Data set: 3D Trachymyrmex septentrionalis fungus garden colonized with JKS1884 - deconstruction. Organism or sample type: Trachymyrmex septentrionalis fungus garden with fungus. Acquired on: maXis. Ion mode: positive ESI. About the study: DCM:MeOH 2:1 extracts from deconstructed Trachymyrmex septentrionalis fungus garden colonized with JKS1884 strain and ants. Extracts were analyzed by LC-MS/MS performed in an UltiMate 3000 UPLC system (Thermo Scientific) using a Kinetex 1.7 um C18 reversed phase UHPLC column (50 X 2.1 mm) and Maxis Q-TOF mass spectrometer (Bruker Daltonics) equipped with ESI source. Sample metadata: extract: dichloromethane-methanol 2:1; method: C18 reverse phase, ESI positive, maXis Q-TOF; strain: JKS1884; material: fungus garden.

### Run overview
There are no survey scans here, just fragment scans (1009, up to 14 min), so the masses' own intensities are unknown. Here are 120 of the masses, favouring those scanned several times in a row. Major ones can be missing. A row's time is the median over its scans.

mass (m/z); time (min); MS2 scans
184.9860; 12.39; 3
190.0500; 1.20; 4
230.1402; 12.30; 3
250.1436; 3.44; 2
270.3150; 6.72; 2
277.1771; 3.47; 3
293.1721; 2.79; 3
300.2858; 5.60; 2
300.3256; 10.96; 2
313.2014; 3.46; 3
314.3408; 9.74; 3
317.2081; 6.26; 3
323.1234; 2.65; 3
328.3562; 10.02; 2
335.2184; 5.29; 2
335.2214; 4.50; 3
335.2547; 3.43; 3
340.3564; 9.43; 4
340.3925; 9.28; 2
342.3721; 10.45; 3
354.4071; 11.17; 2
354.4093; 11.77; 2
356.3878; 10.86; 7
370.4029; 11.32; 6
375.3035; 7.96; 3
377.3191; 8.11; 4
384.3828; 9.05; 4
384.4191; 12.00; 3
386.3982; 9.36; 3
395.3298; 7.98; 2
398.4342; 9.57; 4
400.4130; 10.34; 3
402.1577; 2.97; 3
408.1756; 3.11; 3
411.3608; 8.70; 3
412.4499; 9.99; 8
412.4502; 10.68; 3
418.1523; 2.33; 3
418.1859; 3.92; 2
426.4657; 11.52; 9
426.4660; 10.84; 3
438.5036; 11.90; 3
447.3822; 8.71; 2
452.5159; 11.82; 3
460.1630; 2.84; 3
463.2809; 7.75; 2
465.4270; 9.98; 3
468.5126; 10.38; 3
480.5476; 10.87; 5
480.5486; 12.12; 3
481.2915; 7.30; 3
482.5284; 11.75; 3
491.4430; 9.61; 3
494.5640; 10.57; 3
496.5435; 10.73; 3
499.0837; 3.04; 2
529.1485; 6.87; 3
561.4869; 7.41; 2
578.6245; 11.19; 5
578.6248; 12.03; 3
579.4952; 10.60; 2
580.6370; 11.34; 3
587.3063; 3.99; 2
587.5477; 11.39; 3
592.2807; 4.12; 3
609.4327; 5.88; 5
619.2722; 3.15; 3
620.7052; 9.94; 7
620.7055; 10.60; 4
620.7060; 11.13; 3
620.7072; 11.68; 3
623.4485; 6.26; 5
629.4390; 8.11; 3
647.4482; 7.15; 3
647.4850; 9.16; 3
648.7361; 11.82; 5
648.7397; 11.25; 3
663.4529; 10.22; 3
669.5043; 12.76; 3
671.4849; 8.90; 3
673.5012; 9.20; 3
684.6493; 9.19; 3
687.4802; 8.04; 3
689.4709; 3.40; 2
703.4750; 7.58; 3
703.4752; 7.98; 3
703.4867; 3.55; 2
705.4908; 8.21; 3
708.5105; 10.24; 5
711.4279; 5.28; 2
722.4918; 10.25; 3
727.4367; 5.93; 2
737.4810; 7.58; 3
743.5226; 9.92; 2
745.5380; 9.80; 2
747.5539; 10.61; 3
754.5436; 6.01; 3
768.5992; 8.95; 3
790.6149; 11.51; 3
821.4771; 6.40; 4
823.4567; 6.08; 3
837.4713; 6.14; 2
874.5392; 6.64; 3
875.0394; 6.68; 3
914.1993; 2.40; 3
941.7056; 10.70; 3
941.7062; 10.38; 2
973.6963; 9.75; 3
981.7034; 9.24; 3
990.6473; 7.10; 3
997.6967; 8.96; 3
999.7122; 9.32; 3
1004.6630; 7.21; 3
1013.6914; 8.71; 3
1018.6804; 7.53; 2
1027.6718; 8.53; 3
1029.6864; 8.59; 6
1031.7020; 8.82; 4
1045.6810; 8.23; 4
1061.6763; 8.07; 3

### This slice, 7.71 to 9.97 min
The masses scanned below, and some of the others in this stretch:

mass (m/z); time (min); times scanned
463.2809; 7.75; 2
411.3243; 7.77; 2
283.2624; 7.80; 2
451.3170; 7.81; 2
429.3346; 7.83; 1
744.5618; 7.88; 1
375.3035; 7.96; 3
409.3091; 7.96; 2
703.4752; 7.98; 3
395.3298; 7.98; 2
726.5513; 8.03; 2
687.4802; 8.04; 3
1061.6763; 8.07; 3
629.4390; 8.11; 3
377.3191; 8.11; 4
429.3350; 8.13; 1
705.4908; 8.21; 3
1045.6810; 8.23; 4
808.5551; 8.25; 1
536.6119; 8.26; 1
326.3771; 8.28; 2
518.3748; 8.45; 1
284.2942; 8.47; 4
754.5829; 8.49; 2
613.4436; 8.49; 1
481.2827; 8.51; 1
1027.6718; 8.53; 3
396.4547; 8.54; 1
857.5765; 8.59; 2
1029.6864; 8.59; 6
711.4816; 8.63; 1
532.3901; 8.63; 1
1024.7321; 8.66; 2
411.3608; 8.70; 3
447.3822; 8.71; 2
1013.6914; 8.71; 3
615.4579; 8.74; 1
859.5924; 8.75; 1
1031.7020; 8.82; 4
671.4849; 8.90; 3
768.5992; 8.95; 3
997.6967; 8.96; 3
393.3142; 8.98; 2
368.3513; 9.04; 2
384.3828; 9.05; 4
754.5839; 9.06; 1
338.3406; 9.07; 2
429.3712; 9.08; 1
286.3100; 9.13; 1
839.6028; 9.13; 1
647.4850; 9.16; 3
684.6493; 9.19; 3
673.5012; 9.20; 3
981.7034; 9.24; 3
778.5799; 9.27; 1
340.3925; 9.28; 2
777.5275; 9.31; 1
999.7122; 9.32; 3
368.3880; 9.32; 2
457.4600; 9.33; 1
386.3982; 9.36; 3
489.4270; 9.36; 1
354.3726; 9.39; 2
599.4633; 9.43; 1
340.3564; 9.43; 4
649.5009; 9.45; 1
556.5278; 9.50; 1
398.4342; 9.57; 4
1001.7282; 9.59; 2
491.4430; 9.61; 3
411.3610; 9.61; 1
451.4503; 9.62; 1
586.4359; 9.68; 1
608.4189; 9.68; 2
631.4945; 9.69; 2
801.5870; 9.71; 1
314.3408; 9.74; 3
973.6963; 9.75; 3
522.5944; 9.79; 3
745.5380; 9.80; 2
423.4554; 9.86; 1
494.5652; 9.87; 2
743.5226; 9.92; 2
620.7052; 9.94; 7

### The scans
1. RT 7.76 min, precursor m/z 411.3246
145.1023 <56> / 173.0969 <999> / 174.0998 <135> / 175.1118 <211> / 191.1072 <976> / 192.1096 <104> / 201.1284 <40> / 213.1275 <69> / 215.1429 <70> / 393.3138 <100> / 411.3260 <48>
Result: The ion is C28H43O2+. Confidence 1.00. Likely class: Steroids and steroid derivatives.
Peak formulas, by exact mass:
  145.1023 C11H13+
  173.0969 C12H13O+
  175.1118 C12H15O+
  191.1072 C12H15O2+
  201.1284 C14H17O+
  213.1275 C15H17O+ (loss of C13H26O)
  215.1429 C15H19O+ (loss of C13H24O)
  393.3138 C28H41O+ (loss of H2O)
  411.3260 C28H43O2+ precursor

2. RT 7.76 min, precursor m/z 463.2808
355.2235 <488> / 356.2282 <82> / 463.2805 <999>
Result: Best ion formula, uncertain: C28H40NaO4+. This scan alone may not settle the call. Confidence 0.78.
Peak formulas, by exact mass:
  355.2235 C21H32NaO3+ (loss of C7H8O)
  463.2805 C28H40NaO4+ precursor
Candidates for C28H40O4 [M+Na]+, with the chance of each:
  0.22 Jiangxienone, CC(C)C(C)C=CC(C)C1CCC2C(=CC(=O)OC3(C)CCC=CC3=O)C(=O)CCC21C
  0.78 not listed

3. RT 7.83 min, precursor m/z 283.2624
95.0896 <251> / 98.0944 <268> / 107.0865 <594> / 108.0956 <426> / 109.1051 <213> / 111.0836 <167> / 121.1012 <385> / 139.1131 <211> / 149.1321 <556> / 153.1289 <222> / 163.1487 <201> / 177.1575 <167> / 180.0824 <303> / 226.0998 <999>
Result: The ion is C18H35O2+. Much of the strong signal is not assigned to this ion.

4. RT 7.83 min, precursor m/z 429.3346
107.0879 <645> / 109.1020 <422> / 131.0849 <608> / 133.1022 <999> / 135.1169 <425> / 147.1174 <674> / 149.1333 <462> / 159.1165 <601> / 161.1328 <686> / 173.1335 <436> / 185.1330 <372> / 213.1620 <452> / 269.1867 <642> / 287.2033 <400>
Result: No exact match. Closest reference: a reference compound, CC(CCCO)C1CCC2C3CCC4=CC(=O)CCC4(C)C3CCC12C ([M+H-H2O]+ 341.2839), shifted by +88.0524 (+C4H8O2). 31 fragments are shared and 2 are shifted. That gives C28H45O3+. The scaffold is a hypothesis.
Peak formulas, by exact mass:
  109.1020 C8H13+
  131.0849 C10H11+
  133.1022 C10H13+
  135.1169 C10H15+
  147.1174 C11H15+
  149.1333 C11H17+
  159.1165 C12H15+
  161.1328 C12H17+
  173.1335 C13H17+
  185.1330 C14H17+

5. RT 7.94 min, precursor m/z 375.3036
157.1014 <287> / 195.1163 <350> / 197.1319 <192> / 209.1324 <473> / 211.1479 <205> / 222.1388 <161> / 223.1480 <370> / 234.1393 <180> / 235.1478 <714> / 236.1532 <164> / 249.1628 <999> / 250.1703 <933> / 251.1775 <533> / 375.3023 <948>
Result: By mass alone: 157.1014 C12H13+. Ranked ion formulas (unconfirmed): C20H43N2O2S+, score 0.14.

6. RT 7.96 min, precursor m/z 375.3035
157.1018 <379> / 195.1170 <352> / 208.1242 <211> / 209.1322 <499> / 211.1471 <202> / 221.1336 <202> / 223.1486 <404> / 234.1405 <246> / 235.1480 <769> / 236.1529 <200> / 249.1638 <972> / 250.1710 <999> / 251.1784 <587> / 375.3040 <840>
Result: Best ion formula, uncertain: C28H39+. This scan alone may not settle the call. Confidence 0.88.
Peak formulas, by exact mass:
  157.1018 C12H13+
  195.1170 C15H15+ (loss of C13H24)
  208.1242 C16H16+•
  209.1322 C16H17+ (loss of C12H22)
  221.1336 C17H17+ (loss of C11H22)
  223.1486 C17H19+ (loss of C11H20)
  234.1405 C18H18+•
  235.1480 C18H19+ (loss of C10H20)
  249.1638 C19H21+ (loss of C9H18)
  250.1710 C19H22+•
  251.1784 C19H23+ (loss of C9H16)
  375.3040 C28H39+ precursor

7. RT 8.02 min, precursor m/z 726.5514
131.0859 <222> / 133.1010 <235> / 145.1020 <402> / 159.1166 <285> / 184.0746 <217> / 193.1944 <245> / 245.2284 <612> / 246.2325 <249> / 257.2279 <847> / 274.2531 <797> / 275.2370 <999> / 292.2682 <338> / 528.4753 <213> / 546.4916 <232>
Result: C41H76NO9+; most likely C41H75NO9 as [M+H]+. No structure assigned. Confidence 0.91. Likely class: Sphingolipids.
Peak formulas, by exact mass:
  131.0859 C10H11+
  133.1010 C10H13+
  145.1020 C11H13+
  159.1166 C12H15+
  193.1944 C14H25+
  257.2279 C19H29+
  274.2531 C19H32N+
  275.2370 C19H31O+
  546.4916 C35H64NO3+ (loss of C6H12O6)

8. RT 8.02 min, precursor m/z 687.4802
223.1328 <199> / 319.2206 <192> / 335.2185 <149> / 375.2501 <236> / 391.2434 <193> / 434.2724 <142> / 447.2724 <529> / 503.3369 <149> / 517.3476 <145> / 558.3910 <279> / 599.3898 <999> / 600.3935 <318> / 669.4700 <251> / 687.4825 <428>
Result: Precursor loses H2O to 669.4700.

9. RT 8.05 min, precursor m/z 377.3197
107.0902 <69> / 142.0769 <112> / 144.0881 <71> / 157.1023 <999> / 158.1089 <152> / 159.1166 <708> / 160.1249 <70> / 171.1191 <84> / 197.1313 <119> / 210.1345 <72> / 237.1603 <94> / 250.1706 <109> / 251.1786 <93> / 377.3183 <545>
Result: Ranked ion formulas (unconfirmed): C28H41+, score 0.76. If C28H41+: fragment formulas: 251.1786 C19H23+, 159.1166 C12H15+, 157.1023 C12H13+.

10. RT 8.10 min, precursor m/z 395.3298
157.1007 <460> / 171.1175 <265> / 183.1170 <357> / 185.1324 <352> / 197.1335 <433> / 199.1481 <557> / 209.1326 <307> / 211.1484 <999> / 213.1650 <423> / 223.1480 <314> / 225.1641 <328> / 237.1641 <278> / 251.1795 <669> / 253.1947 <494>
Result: The ion is C28H43O+. Confidence 1.00. Likely class: Steroids and steroid derivatives.
Peak formulas, by exact mass:
  157.1007 C12H13+
  171.1175 C13H15+
  183.1170 C14H15+
  185.1324 C14H17+
  197.1335 C15H17+ (loss of C13H26O)
  199.1481 C15H19+ (loss of C13H24O)
  209.1326 C16H17+ (loss of C12H26O)
  211.1484 C16H19+ (loss of C12H24O)
  213.1650 C16H21+ (loss of C12H22O)
  223.1480 C17H19+ (loss of C11H24O)
  225.1641 C17H21+ (loss of C11H22O)
  237.1641 C18H21+ (loss of C10H22O)
  251.1795 C19H23+ (loss of C9H20O)
  253.1947 C19H25+ (loss of C9H18O)

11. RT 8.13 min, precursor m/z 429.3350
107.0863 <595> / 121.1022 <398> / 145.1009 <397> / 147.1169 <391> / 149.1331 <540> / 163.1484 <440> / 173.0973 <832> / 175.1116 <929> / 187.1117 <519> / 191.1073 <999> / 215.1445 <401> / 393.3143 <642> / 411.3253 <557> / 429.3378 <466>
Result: C28H45O3+; most likely C28H44O3 as [M+H]+. No structure assigned. Confidence 0.77. Likely class: Steroids and steroid derivatives.
Peak formulas, by exact mass:
  107.0863 C8H11+
  121.1022 C9H13+
  145.1009 C11H13+
  147.1169 C11H15+
  149.1331 C11H17+
  163.1484 C12H19+
  173.0973 C12H13O+
  175.1116 C12H15O+
  187.1117 C13H15O+
  191.1073 C12H15O2+
  215.1445 C15H19O+
  393.3143 C28H41O+ (loss of 2 H2O)
  411.3253 C28H43O2+ (loss of H2O)
  429.3378 C28H45O3+ precursor
Candidates for C28H44O3 [M+H]+, with the chance of each:
  0.30 Ergosterol peroxide, CC(C)C(C)C=CC(C)C1CCC2C1(C)CCC1C23C=CC2(CC(O)CCC12C)OO3
  0.09 CC(C)CC=CC(C)C1CCC2C1(C)CCC1C23C=CC2(CC(C)(O)CCC12C)OO3
  0.04 CC(C)C(C)C=CC(C)C1CCC2(C)C1CCC1C3(C)CCC(O)CC34C=CC12OO4
  0.57 not listed

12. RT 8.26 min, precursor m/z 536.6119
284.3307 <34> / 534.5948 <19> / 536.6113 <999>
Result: The ion is C37H78N+. Confidence 0.99. Likely class: Organonitrogen compounds.
Peak formulas, by exact mass:
  284.3307 C19H42N+
  536.6113 C37H78N+ precursor

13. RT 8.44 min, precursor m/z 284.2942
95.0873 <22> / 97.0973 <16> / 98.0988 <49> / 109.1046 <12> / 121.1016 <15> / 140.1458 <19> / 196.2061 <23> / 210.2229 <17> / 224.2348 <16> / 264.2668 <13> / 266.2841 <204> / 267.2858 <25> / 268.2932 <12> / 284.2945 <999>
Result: C18H38NO+; most likely C18H37NO as [M+H]+. No structure assigned. Confidence 0.91.
Peak formulas, by exact mass:
  121.1016 C9H13+
  196.2061 C13H26N+ (loss of C5H12O)
  210.2229 C14H28N+ (loss of C4H10O)
  266.2841 C18H36N+ (loss of H2O)
  284.2945 C18H38NO+ precursor
Candidates for C18H37NO [M+H]+, with the chance of each:
  0.32 N-octadecylidenehydroxylamine, CCCCCCCCCCCCCCCCCC=NO
  0.13 N-octadecan-2-ylidenehydroxylamine, CCCCCCCCCCCCCCCCC(C)=NO
  0.55 not listed

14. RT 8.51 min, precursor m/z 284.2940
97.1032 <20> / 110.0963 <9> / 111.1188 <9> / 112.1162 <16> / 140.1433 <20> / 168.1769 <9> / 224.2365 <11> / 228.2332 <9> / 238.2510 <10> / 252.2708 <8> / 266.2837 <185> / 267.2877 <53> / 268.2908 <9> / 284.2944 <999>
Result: C18H38NO+; most likely C18H37NO as [M+H]+. No structure assigned. Confidence 0.96.
Peak formulas, by exact mass:
  110.0963 C7H12N+
  140.1433 C9H18N+ (loss of C9H20O)
  224.2365 C15H30N+ (loss of C3H8O)
  228.2332 C14H30NO+ (loss of C4H8)
  266.2837 C18H36N+ (loss of H2O)
  284.2944 C18H38NO+ precursor
Candidates for C18H37NO [M+H]+, with the chance of each:
  0.32 N-octadecylidenehydroxylamine, CCCCCCCCCCCCCCCCCC=NO
  0.13 N-octadecan-2-ylidenehydroxylamine, CCCCCCCCCCCCCCCCC(C)=NO
  0.55 not listed

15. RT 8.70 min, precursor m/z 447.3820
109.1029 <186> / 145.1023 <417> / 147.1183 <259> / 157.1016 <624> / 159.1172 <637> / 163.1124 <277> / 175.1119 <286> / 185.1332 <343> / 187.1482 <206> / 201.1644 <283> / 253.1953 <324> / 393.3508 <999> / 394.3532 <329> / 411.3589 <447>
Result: C29H51O3+; most likely C29H50O3 as [M+H]+. No structure assigned. Confidence 0.98. Likely class: Steroids and steroid derivatives.
Peak formulas, by exact mass:
  145.1023 C11H13+
  157.1016 C12H13+
  159.1172 C12H15+
  163.1124 C11H15O+
  175.1119 C12H15O+
  185.1332 C14H17+
  187.1482 C14H19+
  201.1644 C15H21+
  393.3508 C29H45+ (loss of 3 H2O)

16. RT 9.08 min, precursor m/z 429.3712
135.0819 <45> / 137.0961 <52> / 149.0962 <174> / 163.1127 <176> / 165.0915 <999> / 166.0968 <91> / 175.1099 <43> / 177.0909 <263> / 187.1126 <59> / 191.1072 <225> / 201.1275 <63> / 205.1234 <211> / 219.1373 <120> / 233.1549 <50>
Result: The ion is C29H49O2+. Confidence 0.98. Likely class: Prenol lipids.
Peak formulas, by exact mass:
  137.0961 C9H13O+
  149.0962 C10H13O+
  163.1127 C11H15O+
  165.0915 C10H13O2+
  177.0909 C11H13O2+
  187.1126 C13H15O+
  191.1072 C12H15O2+
  201.1275 C14H17O+
  205.1234 C13H17O2+
  219.1373 C14H19O2+
  233.1549 C15H21O2+ (loss of C14H28)

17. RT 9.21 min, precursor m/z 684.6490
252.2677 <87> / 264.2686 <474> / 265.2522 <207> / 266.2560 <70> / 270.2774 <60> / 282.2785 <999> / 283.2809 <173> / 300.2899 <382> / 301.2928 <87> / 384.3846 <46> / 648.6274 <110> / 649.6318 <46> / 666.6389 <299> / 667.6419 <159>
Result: Tentatively the lipid Cer 42:0;O4 (C42H85NO5, [M+H]+). Confidence 0.53.
Peak formulas, by exact mass:
  252.2677 C17H34N+
  264.2686 C18H34N+
  265.2522 C18H33O+
  282.2785 C18H36NO+
  300.2899 C18H38NO2+
  384.3846 C24H50NO2+
  648.6274 C42H82NO3+ (loss of 2 H2O)
  666.6389 C42H84NO4+ (loss of H2O)

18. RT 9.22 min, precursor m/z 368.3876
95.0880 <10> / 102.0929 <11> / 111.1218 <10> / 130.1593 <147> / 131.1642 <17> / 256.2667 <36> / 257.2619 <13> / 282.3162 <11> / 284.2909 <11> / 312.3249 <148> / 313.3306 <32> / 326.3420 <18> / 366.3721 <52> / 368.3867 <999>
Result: Precursor loses C3H6 to 326.3420, C4H8 to 312.3249. Ranked ion formulas (unconfirmed): C24H50NO+, score 0.71. The first would be C24H49NO as [M+H]+. If C24H50NO+: fragment formulas: 326.3420 C21H44NO+, 312.3249 C20H42NO+, 282.3162 C19H40N+, 130.1593 C8H20N+.

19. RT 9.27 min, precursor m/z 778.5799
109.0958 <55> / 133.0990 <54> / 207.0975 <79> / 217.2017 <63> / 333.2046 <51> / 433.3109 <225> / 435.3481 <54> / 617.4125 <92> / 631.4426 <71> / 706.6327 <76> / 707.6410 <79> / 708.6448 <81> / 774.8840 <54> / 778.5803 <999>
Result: Best ion formula, uncertain: C43H81NNaO9+. This scan alone may not settle the call.

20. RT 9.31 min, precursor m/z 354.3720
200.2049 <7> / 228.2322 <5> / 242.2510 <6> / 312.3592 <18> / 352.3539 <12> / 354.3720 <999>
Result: The ion is C23H48NO+. This scan alone may not settle the call.

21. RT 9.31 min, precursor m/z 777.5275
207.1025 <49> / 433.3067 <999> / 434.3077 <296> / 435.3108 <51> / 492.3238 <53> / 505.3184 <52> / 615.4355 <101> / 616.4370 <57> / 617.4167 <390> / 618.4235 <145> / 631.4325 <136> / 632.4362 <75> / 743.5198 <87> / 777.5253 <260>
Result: Best ion formula, uncertain: C43H78KO9+. This ion alone may not settle the call. Confidence 0.64.
Peak formulas, by exact mass:
  207.1025 C12H15O3+
  433.3067 C25H46KO3+
  617.4167 C35H62KO6+ (loss of C8H16O3)
  618.4235 C35H63KO6+•
  631.4325 C36H64KO6+ (loss of C7H14O3)
  777.5253 C43H78KO9+ precursor

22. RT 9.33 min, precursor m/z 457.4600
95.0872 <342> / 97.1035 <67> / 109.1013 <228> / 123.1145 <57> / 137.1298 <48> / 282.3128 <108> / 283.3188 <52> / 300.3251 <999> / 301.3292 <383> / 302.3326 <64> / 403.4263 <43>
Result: Best ion formula, uncertain: C29H61O3+. This scan alone may not settle the call. Much of the strong signal is not assigned to this ion.

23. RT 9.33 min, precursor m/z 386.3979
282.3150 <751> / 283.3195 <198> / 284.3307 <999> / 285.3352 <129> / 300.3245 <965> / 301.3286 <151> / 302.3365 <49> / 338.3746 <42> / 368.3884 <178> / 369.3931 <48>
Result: Best ion formula, uncertain: C24H52NO2+. This ion alone may not settle the call. Confidence 0.81.
Peak formulas, by exact mass:
  282.3150 C19H40N+ (loss of C5H12O2)
  284.3307 C19H42N+ (loss of C5H10O2)
  368.3884 C24H50NO+ (loss of H2O)

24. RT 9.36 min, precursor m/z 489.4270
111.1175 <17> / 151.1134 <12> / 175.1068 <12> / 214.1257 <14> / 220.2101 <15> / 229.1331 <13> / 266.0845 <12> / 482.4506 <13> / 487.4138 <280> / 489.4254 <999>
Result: Best ion formula, uncertain: C30H58NaO3+. This ion alone may not settle the call.

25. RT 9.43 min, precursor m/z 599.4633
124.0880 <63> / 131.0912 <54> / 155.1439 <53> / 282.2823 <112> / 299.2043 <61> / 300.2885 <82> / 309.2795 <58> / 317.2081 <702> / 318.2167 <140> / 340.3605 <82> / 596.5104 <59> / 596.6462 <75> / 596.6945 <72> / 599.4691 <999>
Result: Best ion formula, uncertain: C38H63O5+. This scan alone may not settle the call.

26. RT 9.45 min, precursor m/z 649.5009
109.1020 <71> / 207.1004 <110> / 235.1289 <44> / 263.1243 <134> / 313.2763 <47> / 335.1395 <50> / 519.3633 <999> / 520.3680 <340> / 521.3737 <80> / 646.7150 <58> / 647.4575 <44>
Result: Best ion formula, uncertain: C37H70NaO7+. This scan alone may not settle the call.

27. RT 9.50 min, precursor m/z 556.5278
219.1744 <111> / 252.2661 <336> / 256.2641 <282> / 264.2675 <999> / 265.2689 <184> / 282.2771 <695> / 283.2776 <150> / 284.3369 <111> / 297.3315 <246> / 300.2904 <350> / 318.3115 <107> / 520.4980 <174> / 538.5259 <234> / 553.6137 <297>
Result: Best ion formula, uncertain: C34H70NO4+.

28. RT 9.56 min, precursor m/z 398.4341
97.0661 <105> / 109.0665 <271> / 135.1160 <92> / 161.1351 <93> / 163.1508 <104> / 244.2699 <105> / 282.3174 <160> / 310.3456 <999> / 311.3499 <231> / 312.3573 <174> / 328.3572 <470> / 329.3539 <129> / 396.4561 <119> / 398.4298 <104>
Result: Best ion formula, uncertain: C26H56NO+. This scan alone may not settle the call.

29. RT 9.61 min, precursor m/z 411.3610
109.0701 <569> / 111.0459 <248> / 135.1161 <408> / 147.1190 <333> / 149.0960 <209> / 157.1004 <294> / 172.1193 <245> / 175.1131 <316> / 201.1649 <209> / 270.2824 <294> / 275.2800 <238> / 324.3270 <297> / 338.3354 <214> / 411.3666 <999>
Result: The ion is C29H47O+. This scan alone may not settle the call.

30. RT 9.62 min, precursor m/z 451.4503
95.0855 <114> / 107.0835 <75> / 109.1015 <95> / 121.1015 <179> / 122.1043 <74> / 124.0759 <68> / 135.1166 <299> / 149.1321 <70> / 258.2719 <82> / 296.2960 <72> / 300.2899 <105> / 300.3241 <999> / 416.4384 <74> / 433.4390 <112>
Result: Best ion formula, uncertain: C30H59O2+. This scan alone may not settle the call. Much of the strong signal is not assigned to this ion.

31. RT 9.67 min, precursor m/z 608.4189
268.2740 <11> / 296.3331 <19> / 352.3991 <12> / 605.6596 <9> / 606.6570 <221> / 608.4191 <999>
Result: Best ion formula, uncertain: C36H60NNaO3P+. This ion alone may not settle the call.

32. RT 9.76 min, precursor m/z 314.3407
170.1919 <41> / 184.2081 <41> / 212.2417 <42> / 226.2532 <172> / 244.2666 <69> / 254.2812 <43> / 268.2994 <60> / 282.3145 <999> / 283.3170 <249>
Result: Precursor loses CH4O to 282.3145. Ranked ion formulas (unconfirmed): C20H44NO+, score 0.60. The first would be C20H43NO as [M+H]+. If C20H44NO+: fragments: 282.3145 C19H40N+, 268.2994 C18H38N+, 226.2532 C15H32N+.

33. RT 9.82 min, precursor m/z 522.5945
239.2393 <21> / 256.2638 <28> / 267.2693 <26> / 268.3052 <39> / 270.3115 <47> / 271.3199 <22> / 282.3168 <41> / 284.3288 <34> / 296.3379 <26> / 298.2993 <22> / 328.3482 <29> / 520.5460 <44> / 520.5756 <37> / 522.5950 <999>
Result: The ion is C36H76N+. This scan alone may not settle the call.

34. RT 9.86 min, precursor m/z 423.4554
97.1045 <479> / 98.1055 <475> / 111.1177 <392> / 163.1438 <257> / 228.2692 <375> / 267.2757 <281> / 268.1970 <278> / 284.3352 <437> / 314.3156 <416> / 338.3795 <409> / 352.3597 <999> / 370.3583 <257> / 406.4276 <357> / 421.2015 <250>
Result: By mass alone: 163.1438 C7H19N2O2+, 111.1177 C8H15+.

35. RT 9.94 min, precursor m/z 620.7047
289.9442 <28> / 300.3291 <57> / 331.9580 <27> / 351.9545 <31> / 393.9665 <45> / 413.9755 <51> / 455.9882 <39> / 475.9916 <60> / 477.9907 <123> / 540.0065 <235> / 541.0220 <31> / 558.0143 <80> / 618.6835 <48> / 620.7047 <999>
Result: Reads as inorganic or metal-containing ion. Confidence 0.80.

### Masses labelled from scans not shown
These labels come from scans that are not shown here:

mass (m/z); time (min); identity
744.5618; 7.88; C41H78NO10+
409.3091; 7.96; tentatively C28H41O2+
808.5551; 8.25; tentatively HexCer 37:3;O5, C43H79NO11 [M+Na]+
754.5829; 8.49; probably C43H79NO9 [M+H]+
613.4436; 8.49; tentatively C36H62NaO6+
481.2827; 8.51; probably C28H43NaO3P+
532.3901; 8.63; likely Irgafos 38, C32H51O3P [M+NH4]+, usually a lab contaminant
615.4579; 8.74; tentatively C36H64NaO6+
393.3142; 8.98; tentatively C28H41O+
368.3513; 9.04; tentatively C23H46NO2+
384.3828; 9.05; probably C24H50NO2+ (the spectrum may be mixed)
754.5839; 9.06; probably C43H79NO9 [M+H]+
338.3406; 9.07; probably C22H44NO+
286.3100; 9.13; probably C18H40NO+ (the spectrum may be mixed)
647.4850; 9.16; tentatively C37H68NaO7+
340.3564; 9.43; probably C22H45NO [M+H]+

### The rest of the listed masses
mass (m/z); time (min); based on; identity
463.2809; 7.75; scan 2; tentatively C28H40NaO4+
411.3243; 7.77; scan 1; C28H43O2+
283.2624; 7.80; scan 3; probably C18H35O2+ (the spectrum may be mixed)
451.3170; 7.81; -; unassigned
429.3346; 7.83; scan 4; C28H45O3+
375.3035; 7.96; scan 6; tentatively C28H39+
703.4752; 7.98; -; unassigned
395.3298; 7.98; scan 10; C28H43O+
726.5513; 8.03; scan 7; probably C41H75NO9 [M+H]+
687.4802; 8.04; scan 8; unassigned
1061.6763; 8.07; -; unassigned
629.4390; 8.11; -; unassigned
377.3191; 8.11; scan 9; unassigned
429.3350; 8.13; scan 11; probably C28H44O3 [M+H]+
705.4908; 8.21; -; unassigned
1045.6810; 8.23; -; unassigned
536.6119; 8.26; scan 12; C37H78N+
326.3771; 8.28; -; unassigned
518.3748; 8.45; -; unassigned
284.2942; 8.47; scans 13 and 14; probably C18H37NO [M+H]+
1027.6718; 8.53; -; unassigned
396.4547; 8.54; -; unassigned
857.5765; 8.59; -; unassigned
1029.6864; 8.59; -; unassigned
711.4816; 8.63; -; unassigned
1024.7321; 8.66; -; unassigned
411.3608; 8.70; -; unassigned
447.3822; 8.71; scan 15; probably C29H50O3 [M+H]+
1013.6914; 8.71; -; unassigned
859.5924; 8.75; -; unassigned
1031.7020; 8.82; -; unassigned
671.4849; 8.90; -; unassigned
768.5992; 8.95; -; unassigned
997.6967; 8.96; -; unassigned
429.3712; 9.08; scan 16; C29H49O2+
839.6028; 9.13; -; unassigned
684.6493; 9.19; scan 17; tentatively Cer 42:0;O4, C42H85NO5 [M+H]+
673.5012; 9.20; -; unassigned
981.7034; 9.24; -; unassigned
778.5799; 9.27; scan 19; tentatively C43H81NNaO9+
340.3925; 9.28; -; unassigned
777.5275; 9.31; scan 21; tentatively C43H78KO9+
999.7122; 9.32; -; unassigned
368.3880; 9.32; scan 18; unassigned
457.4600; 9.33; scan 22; tentatively C29H61O3+ (the spectrum may be mixed)
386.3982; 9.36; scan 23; tentatively C24H52NO2+
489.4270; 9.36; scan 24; tentatively C30H58NaO3+
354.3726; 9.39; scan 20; probably C23H48NO+
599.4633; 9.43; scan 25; tentatively C38H63O5+
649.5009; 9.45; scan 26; tentatively C37H70NaO7+
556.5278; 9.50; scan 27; tentatively C34H70NO4+
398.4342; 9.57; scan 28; tentatively C26H56NO+
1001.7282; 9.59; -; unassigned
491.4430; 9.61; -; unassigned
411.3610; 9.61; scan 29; probably C29H47O+
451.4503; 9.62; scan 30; tentatively C30H59O2+ (the spectrum may be mixed)
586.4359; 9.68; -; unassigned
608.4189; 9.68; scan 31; tentatively C36H60NNaO3P+
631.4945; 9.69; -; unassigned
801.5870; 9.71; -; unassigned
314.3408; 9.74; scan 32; unassigned
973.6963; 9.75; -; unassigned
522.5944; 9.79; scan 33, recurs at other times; probably C36H76N+ (perhaps background, or a peak's tail)
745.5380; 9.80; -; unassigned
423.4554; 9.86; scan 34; unassigned
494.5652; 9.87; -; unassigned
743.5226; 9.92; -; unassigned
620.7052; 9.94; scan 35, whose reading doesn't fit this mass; unassigned